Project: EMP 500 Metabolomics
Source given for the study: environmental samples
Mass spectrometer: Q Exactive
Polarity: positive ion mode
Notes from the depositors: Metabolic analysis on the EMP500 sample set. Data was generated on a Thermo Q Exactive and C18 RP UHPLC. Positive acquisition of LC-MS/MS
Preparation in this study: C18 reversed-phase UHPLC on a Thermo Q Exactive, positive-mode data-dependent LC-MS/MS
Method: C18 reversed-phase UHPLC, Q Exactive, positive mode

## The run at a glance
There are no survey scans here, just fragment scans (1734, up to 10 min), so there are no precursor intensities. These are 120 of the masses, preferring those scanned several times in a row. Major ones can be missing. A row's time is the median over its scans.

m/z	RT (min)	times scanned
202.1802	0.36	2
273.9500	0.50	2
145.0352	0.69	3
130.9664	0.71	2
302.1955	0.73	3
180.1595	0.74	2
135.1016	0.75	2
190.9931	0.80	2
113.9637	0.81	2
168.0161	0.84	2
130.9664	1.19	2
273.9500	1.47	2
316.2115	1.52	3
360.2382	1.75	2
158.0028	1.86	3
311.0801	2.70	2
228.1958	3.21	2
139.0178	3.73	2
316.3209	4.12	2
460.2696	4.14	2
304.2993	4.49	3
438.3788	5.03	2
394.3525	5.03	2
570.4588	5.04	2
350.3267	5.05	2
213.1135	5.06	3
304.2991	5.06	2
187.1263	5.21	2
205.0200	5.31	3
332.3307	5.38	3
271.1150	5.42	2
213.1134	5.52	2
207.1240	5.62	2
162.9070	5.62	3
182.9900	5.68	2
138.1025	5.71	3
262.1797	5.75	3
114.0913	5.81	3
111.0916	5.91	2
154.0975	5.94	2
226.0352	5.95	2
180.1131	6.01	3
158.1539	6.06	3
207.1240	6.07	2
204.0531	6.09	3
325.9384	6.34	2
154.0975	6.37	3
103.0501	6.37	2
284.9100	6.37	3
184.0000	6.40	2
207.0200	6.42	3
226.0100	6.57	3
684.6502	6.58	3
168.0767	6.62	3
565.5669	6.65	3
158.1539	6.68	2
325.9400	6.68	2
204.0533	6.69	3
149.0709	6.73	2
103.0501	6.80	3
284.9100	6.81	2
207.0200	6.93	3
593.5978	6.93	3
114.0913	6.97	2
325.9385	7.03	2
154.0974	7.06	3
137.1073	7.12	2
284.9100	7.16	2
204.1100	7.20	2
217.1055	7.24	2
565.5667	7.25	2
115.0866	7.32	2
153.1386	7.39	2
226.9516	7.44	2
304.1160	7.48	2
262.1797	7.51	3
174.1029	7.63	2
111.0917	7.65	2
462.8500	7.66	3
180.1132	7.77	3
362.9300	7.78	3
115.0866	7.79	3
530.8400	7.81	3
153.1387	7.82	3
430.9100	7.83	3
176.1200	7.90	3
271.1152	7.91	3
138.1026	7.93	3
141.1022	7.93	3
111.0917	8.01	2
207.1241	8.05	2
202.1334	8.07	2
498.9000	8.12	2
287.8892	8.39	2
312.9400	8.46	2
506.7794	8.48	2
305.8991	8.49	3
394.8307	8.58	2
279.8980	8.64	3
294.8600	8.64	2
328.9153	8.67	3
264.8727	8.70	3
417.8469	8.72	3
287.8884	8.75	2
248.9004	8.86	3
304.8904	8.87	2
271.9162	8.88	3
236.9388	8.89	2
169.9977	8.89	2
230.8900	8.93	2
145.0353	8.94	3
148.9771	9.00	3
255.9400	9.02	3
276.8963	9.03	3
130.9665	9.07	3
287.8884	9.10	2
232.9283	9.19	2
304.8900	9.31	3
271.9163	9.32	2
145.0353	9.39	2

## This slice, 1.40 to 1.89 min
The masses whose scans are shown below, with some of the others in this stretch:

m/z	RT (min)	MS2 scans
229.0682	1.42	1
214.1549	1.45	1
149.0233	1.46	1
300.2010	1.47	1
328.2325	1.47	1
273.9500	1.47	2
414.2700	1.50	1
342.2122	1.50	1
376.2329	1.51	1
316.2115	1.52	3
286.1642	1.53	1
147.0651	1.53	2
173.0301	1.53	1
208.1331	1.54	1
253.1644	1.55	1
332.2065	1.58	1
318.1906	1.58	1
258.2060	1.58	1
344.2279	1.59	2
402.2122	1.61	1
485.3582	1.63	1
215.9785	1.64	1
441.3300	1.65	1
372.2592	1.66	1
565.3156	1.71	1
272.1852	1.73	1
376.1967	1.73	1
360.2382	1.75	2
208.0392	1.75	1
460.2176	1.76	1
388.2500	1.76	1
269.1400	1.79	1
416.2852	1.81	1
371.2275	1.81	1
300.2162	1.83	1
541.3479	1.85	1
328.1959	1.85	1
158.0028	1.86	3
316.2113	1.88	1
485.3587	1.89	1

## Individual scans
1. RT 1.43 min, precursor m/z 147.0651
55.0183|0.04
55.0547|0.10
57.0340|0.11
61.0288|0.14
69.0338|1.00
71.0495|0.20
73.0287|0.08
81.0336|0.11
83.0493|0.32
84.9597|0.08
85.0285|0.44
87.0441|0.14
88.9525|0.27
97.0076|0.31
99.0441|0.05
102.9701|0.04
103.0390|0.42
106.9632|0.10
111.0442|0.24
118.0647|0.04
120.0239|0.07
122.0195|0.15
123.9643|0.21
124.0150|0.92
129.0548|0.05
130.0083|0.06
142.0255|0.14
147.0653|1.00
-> The ion is C6H11O4+. May be an in-source fragment. Estimated probability 1.00.
Peaks:
  55.0183 C3H3O+
  55.0547 C4H7+
  57.0340 C3H5O+
  61.0288 C2H5O2+
  69.0338 C4H5O+
  71.0495 C4H7O+
  73.0287 C3H5O2+
  81.0336 C5H5O+
  83.0493 C5H7O+
  85.0285 C4H5O2+
  87.0441 C4H7O2+
  99.0441 C5H7O2+
  103.0390 C4H7O3+
  111.0442 C6H7O2+
  129.0548 C6H9O3+
  147.0653 C6H11O4+ (precursor)

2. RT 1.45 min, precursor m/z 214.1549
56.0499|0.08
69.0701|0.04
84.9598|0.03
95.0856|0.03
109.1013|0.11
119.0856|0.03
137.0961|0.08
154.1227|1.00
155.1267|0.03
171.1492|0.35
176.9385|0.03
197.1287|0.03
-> Best ion formula, uncertain: C10H20N3O2+. Estimated probability 0.82.
Peaks:
  56.0499 C3H6N+
  109.1013 C8H13+
  137.0961 C9H13O+
  154.1227 C9H16NO+
  171.1492 C9H19N2O+

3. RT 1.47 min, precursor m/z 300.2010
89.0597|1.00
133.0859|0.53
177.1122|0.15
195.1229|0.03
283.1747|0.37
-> Hexaethylene glycol, OCCOCCOCCOCCOCCOCCO; C12H26O7, [M+NH4]+. No standard was run. Estimated probability 0.95. Class: Organooxygen compounds.
Peaks:
  89.0597 C4H9O2+ (piece *CCOCCO)
  133.0859 C6H13O3+ (piece *CCOCCOCCO)
  283.1747 C12H27O7+
Candidates for C12H26O7 [M+NH4]+, with the chance of each:
  Hexaethylene glycol, OCCOCCOCCOCCOCCOCCO, p=0.95
  other, p=0.05

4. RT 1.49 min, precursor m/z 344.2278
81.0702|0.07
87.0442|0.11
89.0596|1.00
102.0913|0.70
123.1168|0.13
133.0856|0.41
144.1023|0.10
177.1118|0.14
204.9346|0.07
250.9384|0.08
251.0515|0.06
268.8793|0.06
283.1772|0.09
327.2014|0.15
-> The ion is C14H34NO8+. Estimated probability 0.98. Class: Organooxygen compounds.
Peaks:
  81.0702 C6H9+
  87.0442 C4H7O2+
  89.0596 C4H9O2+
  123.1168 C9H15+
  133.0856 C6H13O3+
  177.1118 C8H17O4+
  327.2014 C14H31O8+

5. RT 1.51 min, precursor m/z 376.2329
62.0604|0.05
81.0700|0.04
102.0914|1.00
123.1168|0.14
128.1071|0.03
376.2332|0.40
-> Best ion formula, uncertain: C18H34NO7+. Estimated probability 0.58.
Peaks:
  62.0604 C2H8NO+
  81.0700 C6H9+
  102.0914 C5H12NO+
  123.1168 C9H15+
  376.2332 C18H34NO7+ (precursor)

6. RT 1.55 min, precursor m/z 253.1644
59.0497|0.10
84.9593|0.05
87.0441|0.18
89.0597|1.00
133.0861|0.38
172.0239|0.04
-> Ion C11H25O6+, likely [M+H]+ of C11H24O6; structure open. Estimated probability 0.99. Class: Organooxygen compounds.
Peaks:
  59.0497 C3H7O+
  87.0441 C4H7O2+
  89.0597 C4H9O2+
  133.0861 C6H13O3+
Candidates for C11H24O6 [M+H]+, with the chance of each:
  OCCCOCCOCCOCCOCCO (in silico), p=0.06
  CC(O)COCCOCCOCCOCCO, p=0.04
  2,5,8,11,14-Pentaoxahexadecan-16-ol, COCCOCCOCCOCCOCCO, p=0.03
  other, p=0.87

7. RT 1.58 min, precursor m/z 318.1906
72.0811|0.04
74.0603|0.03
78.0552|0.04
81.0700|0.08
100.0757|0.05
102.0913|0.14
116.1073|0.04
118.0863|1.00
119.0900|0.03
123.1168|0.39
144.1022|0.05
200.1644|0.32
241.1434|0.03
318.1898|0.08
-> The ion is C15H28NO6+. Estimated probability 0.98.
Peaks:
  81.0700 C6H9+
  100.0757 C5H10NO+
  102.0913 C5H12NO+
  116.1073 C6H14NO+
  118.0863 C5H12NO2+
  123.1168 C9H15+
  144.1022 C7H14NO2+
  200.1644 C11H22NO2+
  318.1898 C15H28NO6+ (precursor)

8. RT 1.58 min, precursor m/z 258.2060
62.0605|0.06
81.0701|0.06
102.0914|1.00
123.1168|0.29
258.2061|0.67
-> Ion C14H28NO3+, likely [M+H]+ of C14H27NO3; structure open. Estimated probability 0.77.
Peaks:
  62.0605 C2H8NO+
  81.0701 C6H9+
  102.0914 C5H12NO+
  123.1168 C9H15+
  258.2061 C14H28NO3+ (precursor)
Candidates for C14H27NO3 [M+H]+, with the chance of each:
  CCC(=O)OC1CC(C)(C)N(CCO)C(C)(C)C1 (in silico), p=0.06
  CCOC(=O)C1CC(C)(C)N(CCO)C(C)(C)C1, p=0.06
  other, p=0.88

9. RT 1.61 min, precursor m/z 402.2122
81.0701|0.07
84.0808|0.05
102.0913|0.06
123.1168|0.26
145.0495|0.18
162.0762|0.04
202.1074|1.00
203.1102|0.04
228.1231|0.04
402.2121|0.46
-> Ion C19H32NO8+, likely [M+H]+ of C19H31NO8; structure open. Estimated probability 0.98. Class: Carboxylic acids and derivatives.
Peaks:
  81.0701 C6H9+
  84.0808 C5H10N+
  102.0913 C5H12NO+
  123.1168 C9H15+
  145.0495 C6H9O4+
  162.0762 C6H12NO4+
  202.1074 C9H16NO4+
  402.2121 C19H32NO8+ (precursor)
Candidates for C19H31NO8 [M+H]+, with the chance of each:
  CC1(C)CC(OC(=O)CCC(=O)O)CC(C)(C)N1CCOC(=O)CCC(=O)O (in silico), p=0.22
  other, p=0.78

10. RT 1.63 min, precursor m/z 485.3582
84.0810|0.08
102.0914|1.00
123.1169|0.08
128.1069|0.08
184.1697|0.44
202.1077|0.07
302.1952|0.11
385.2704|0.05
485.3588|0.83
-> Ion C26H49N2O6+, likely [M+H]+ of C26H48N2O6; structure open. Estimated probability 0.98. Class: Piperidines.
Peaks:
  84.0810 C5H10N+
  102.0914 C5H12NO+
  123.1169 C9H15+
  128.1069 C7H14NO+
  184.1697 C11H22NO+
  202.1077 C9H16NO4+
  302.1952 C15H28NO5+
  385.2704 C20H37N2O5+
  485.3588 C26H49N2O6+ (precursor)
Candidates for C26H48N2O6 [M+H]+, with the chance of each:
  CC1(C)CC(OC(=O)CCC(=O)OC2CC(C)(C)N(CCO)C(C)(C)C2)CC(C)(C)N1CCO, p=0.49
  CCON1C(C)(C)CC(OC(=O)CCC(=O)OC2CC(C)(C)N(OCC)C(C)(C)C2)CC1(C)C, p=0.05
  other, p=0.46

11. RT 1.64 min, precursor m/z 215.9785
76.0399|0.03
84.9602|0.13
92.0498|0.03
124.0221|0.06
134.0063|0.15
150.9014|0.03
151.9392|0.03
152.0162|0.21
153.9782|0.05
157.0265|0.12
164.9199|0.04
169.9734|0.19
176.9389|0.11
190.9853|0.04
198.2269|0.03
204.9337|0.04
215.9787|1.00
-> [M+H]+ of C7H5NO3S2, probably 2-Benzothiazolesulfonic acid, O=S(=O)(O)c1nc2ccccc2s1. Estimated probability 0.81. Class: Benzothiazoles.
Peaks:
  92.0498 C6H6N+
  124.0221 C6H6NS+
  134.0063 C7H4NS+ (piece *c1nc2ccccc2s1)
  152.0162 C7H6NOS+
  153.9782 C6H4NS2+
  169.9734 C6H4NOS2+
  215.9787 C7H6NO3S2+ (precursor)
Candidates for C7H5NO3S2 [M+H]+, with the chance of each:
  2-Benzothiazolesulfonic acid, O=S(=O)(O)c1nc2ccccc2s1, p=0.81
  other, p=0.19

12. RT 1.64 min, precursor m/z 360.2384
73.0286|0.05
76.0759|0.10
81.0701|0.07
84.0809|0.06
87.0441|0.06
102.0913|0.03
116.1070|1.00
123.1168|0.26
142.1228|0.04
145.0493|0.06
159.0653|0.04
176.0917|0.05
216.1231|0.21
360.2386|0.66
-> Ion C18H34NO6+, likely [M+H]+ of C18H33NO6; structure open. Estimated probability 0.95.
Peaks:
  73.0286 C3H5O2+
  76.0759 C3H10NO+
  81.0701 C6H9+
  84.0809 C5H10N+
  87.0441 C4H7O2+
  116.1070 C6H14NO+
  123.1168 C9H15+
  145.0493 C6H9O4+
  176.0917 C7H14NO4+
  216.1231 C10H18NO4+
  360.2386 C18H34NO6+ (precursor)

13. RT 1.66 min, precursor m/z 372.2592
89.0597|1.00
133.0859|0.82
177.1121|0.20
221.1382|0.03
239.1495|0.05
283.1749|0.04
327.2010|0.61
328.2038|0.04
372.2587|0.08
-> Ion C16H38NO8+, likely [M+NH4]+ of C16H34O8; structure open. Estimated probability 0.95. Class: Organooxygen compounds.
Peaks:
  89.0597 C4H9O2+
  133.0859 C6H13O3+
  177.1121 C8H17O4+
  239.1495 C10H23O6+
  327.2010 C14H31O8+
  372.2587 C16H38NO8+ (precursor)
Candidates for C16H34O8 [M+NH4]+, with the chance of each:
  CCOCCOCCOCCOCCOCCOCCOCCO, p=0.20
  other, p=0.80

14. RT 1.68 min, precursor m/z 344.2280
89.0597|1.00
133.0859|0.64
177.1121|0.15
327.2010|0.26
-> heptaethylene glycol, OCCOCCOCCOCCOCCOCCOCCO; C14H30O8, [M+NH4]+. No standard was run. Estimated probability 0.96. Class: Organooxygen compounds.
Peaks:
  89.0597 C4H9O2+ (piece *CCOCCO)
  133.0859 C6H13O3+ (piece *CCOCCOCCO)
  177.1121 C8H17O4+ (piece *CCOCCOCCOCCO)
  327.2010 C14H31O8+
Candidates for C14H30O8 [M+NH4]+, with the chance of each:
  heptaethylene glycol, OCCOCCOCCOCCOCCOCCOCCO, p=0.96
  other, p=0.04

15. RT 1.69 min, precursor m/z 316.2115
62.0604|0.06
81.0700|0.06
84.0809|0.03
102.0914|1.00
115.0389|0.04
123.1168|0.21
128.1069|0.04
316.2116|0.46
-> Ion C16H30NO5+, likely [M+H]+ of C16H29NO5; structure open. Estimated probability 0.91. Class: Fatty Acyls.
Peaks:
  62.0604 C2H8NO+
  81.0700 C6H9+
  102.0914 C5H12NO+
  123.1168 C9H15+
  316.2116 C16H30NO5+ (precursor)
Candidates for C16H29NO5 [M+H]+, with the chance of each:
  COC(=O)CCC(=O)OCCN1C(C)(C)CC(O)CC1(C)C, p=0.11
  CC1(C)CC(OC(=O)CCCC(=O)O)CC(C)(C)N1CCO (in silico), p=0.03
  COC(=O)CCC(=O)OC1CC(C)(C)N(CCO)C(C)(C)C1 (in silico), p=0.03
  other, p=0.83

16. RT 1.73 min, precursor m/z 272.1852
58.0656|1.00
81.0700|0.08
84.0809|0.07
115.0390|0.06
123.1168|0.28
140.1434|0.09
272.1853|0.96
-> The ion is C14H26NO4+. Estimated probability 1.00.
Peaks:
  58.0656 C3H8N+
  81.0700 C6H9+
  84.0809 C5H10N+
  115.0390 C5H7O3+
  123.1168 C9H15+
  140.1434 C9H18N+
  272.1853 C14H26NO4+ (precursor)

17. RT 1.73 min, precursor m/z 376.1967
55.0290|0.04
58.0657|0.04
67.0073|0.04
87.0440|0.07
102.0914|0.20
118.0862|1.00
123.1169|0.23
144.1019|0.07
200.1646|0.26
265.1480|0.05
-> Ion C17H30NO8+, likely [M+H]+ of C17H29NO8; structure open. Estimated probability 0.92.
Peaks:
  58.0657 C3H8N+
  87.0440 C4H7O2+
  102.0914 C5H12NO+
  118.0862 C5H12NO2+
  123.1169 C9H15+
  144.1019 C7H14NO2+
  200.1646 C11H22NO2+

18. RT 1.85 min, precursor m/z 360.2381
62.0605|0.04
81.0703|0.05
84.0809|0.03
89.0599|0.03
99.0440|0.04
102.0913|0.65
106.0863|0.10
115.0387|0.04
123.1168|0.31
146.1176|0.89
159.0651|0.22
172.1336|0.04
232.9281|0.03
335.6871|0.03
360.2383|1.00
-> Ion C18H34NO6+, likely [M+H]+ of C18H33NO6; structure open. Estimated probability 0.99.
Peaks:
  62.0605 C2H8NO+
  81.0703 C6H9+
  99.0440 C5H7O2+
  102.0913 C5H12NO+
  106.0863 C4H12NO2+
  115.0387 C5H7O3+
  123.1168 C9H15+
  146.1176 C7H16NO2+
  159.0651 C7H11O4+
  172.1336 C9H18NO2+
  360.2383 C18H34NO6+ (precursor)
Candidates for C18H33NO6 [M+H]+, with the chance of each:
  COC(=O)CCC(=O)OC1CC(C)(C)N(OCC(C)(C)O)C(C)(C)C1, p=0.04
  CC(C)(O)CON1C(C)(C)CC(OC(=O)CCCC(=O)O)CC1(C)C, p=0.03
  CC1(C)CC(O)CC(C)(C)N1CCOCCOC(=O)CCCC(=O)O (in silico), p=0.03
  other, p=0.90

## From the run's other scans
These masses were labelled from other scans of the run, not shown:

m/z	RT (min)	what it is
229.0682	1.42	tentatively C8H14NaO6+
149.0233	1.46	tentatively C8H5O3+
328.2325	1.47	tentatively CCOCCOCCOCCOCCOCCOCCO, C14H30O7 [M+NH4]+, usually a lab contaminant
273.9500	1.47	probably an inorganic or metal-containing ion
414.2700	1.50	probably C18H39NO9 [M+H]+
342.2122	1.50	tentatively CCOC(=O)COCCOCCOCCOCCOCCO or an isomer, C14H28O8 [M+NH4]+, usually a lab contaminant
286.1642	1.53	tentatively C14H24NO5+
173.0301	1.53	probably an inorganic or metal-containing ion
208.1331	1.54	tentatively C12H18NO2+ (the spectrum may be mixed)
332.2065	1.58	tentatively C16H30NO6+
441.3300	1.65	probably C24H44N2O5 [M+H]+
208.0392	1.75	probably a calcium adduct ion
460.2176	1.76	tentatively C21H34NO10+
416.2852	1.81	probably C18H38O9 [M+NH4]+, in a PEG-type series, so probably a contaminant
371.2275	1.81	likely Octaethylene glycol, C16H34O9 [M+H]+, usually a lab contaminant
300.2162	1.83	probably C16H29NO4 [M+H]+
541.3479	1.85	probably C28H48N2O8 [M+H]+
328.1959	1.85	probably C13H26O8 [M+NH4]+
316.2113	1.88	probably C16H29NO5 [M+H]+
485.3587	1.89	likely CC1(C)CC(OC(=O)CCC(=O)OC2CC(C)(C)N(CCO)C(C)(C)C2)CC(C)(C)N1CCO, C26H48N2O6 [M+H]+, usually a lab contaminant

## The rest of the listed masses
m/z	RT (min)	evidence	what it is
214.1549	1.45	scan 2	tentatively C10H20N3O2+
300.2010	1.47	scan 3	Hexaethylene glycol, C12H26O7 [M+NH4]+, usually a lab contaminant
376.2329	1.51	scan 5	tentatively C18H34NO7+
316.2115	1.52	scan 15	probably C16H29NO5 [M+H]+
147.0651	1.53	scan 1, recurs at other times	C6H11O4+ (perhaps background, or a peak's tail)
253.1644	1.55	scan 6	probably C11H24O6 [M+H]+
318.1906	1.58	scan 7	C15H28NO6+
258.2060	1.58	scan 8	probably C14H27NO3 [M+H]+
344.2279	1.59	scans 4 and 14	heptaethylene glycol, C14H30O8 [M+NH4]+, usually a lab contaminant
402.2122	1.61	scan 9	probably C19H31NO8 [M+H]+
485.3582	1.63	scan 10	probably C26H48N2O6 [M+H]+
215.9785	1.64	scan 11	likely 2-Benzothiazolesulfonic acid, C7H5NO3S2 [M+H]+, usually a lab contaminant
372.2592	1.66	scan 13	probably C16H34O8 [M+NH4]+, in a PEG-type series, so probably a contaminant
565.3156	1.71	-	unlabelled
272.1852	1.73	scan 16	C14H26NO4+
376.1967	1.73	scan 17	probably C17H29NO8 [M+H]+
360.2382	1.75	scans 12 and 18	probably C18H33NO6 [M+H]+
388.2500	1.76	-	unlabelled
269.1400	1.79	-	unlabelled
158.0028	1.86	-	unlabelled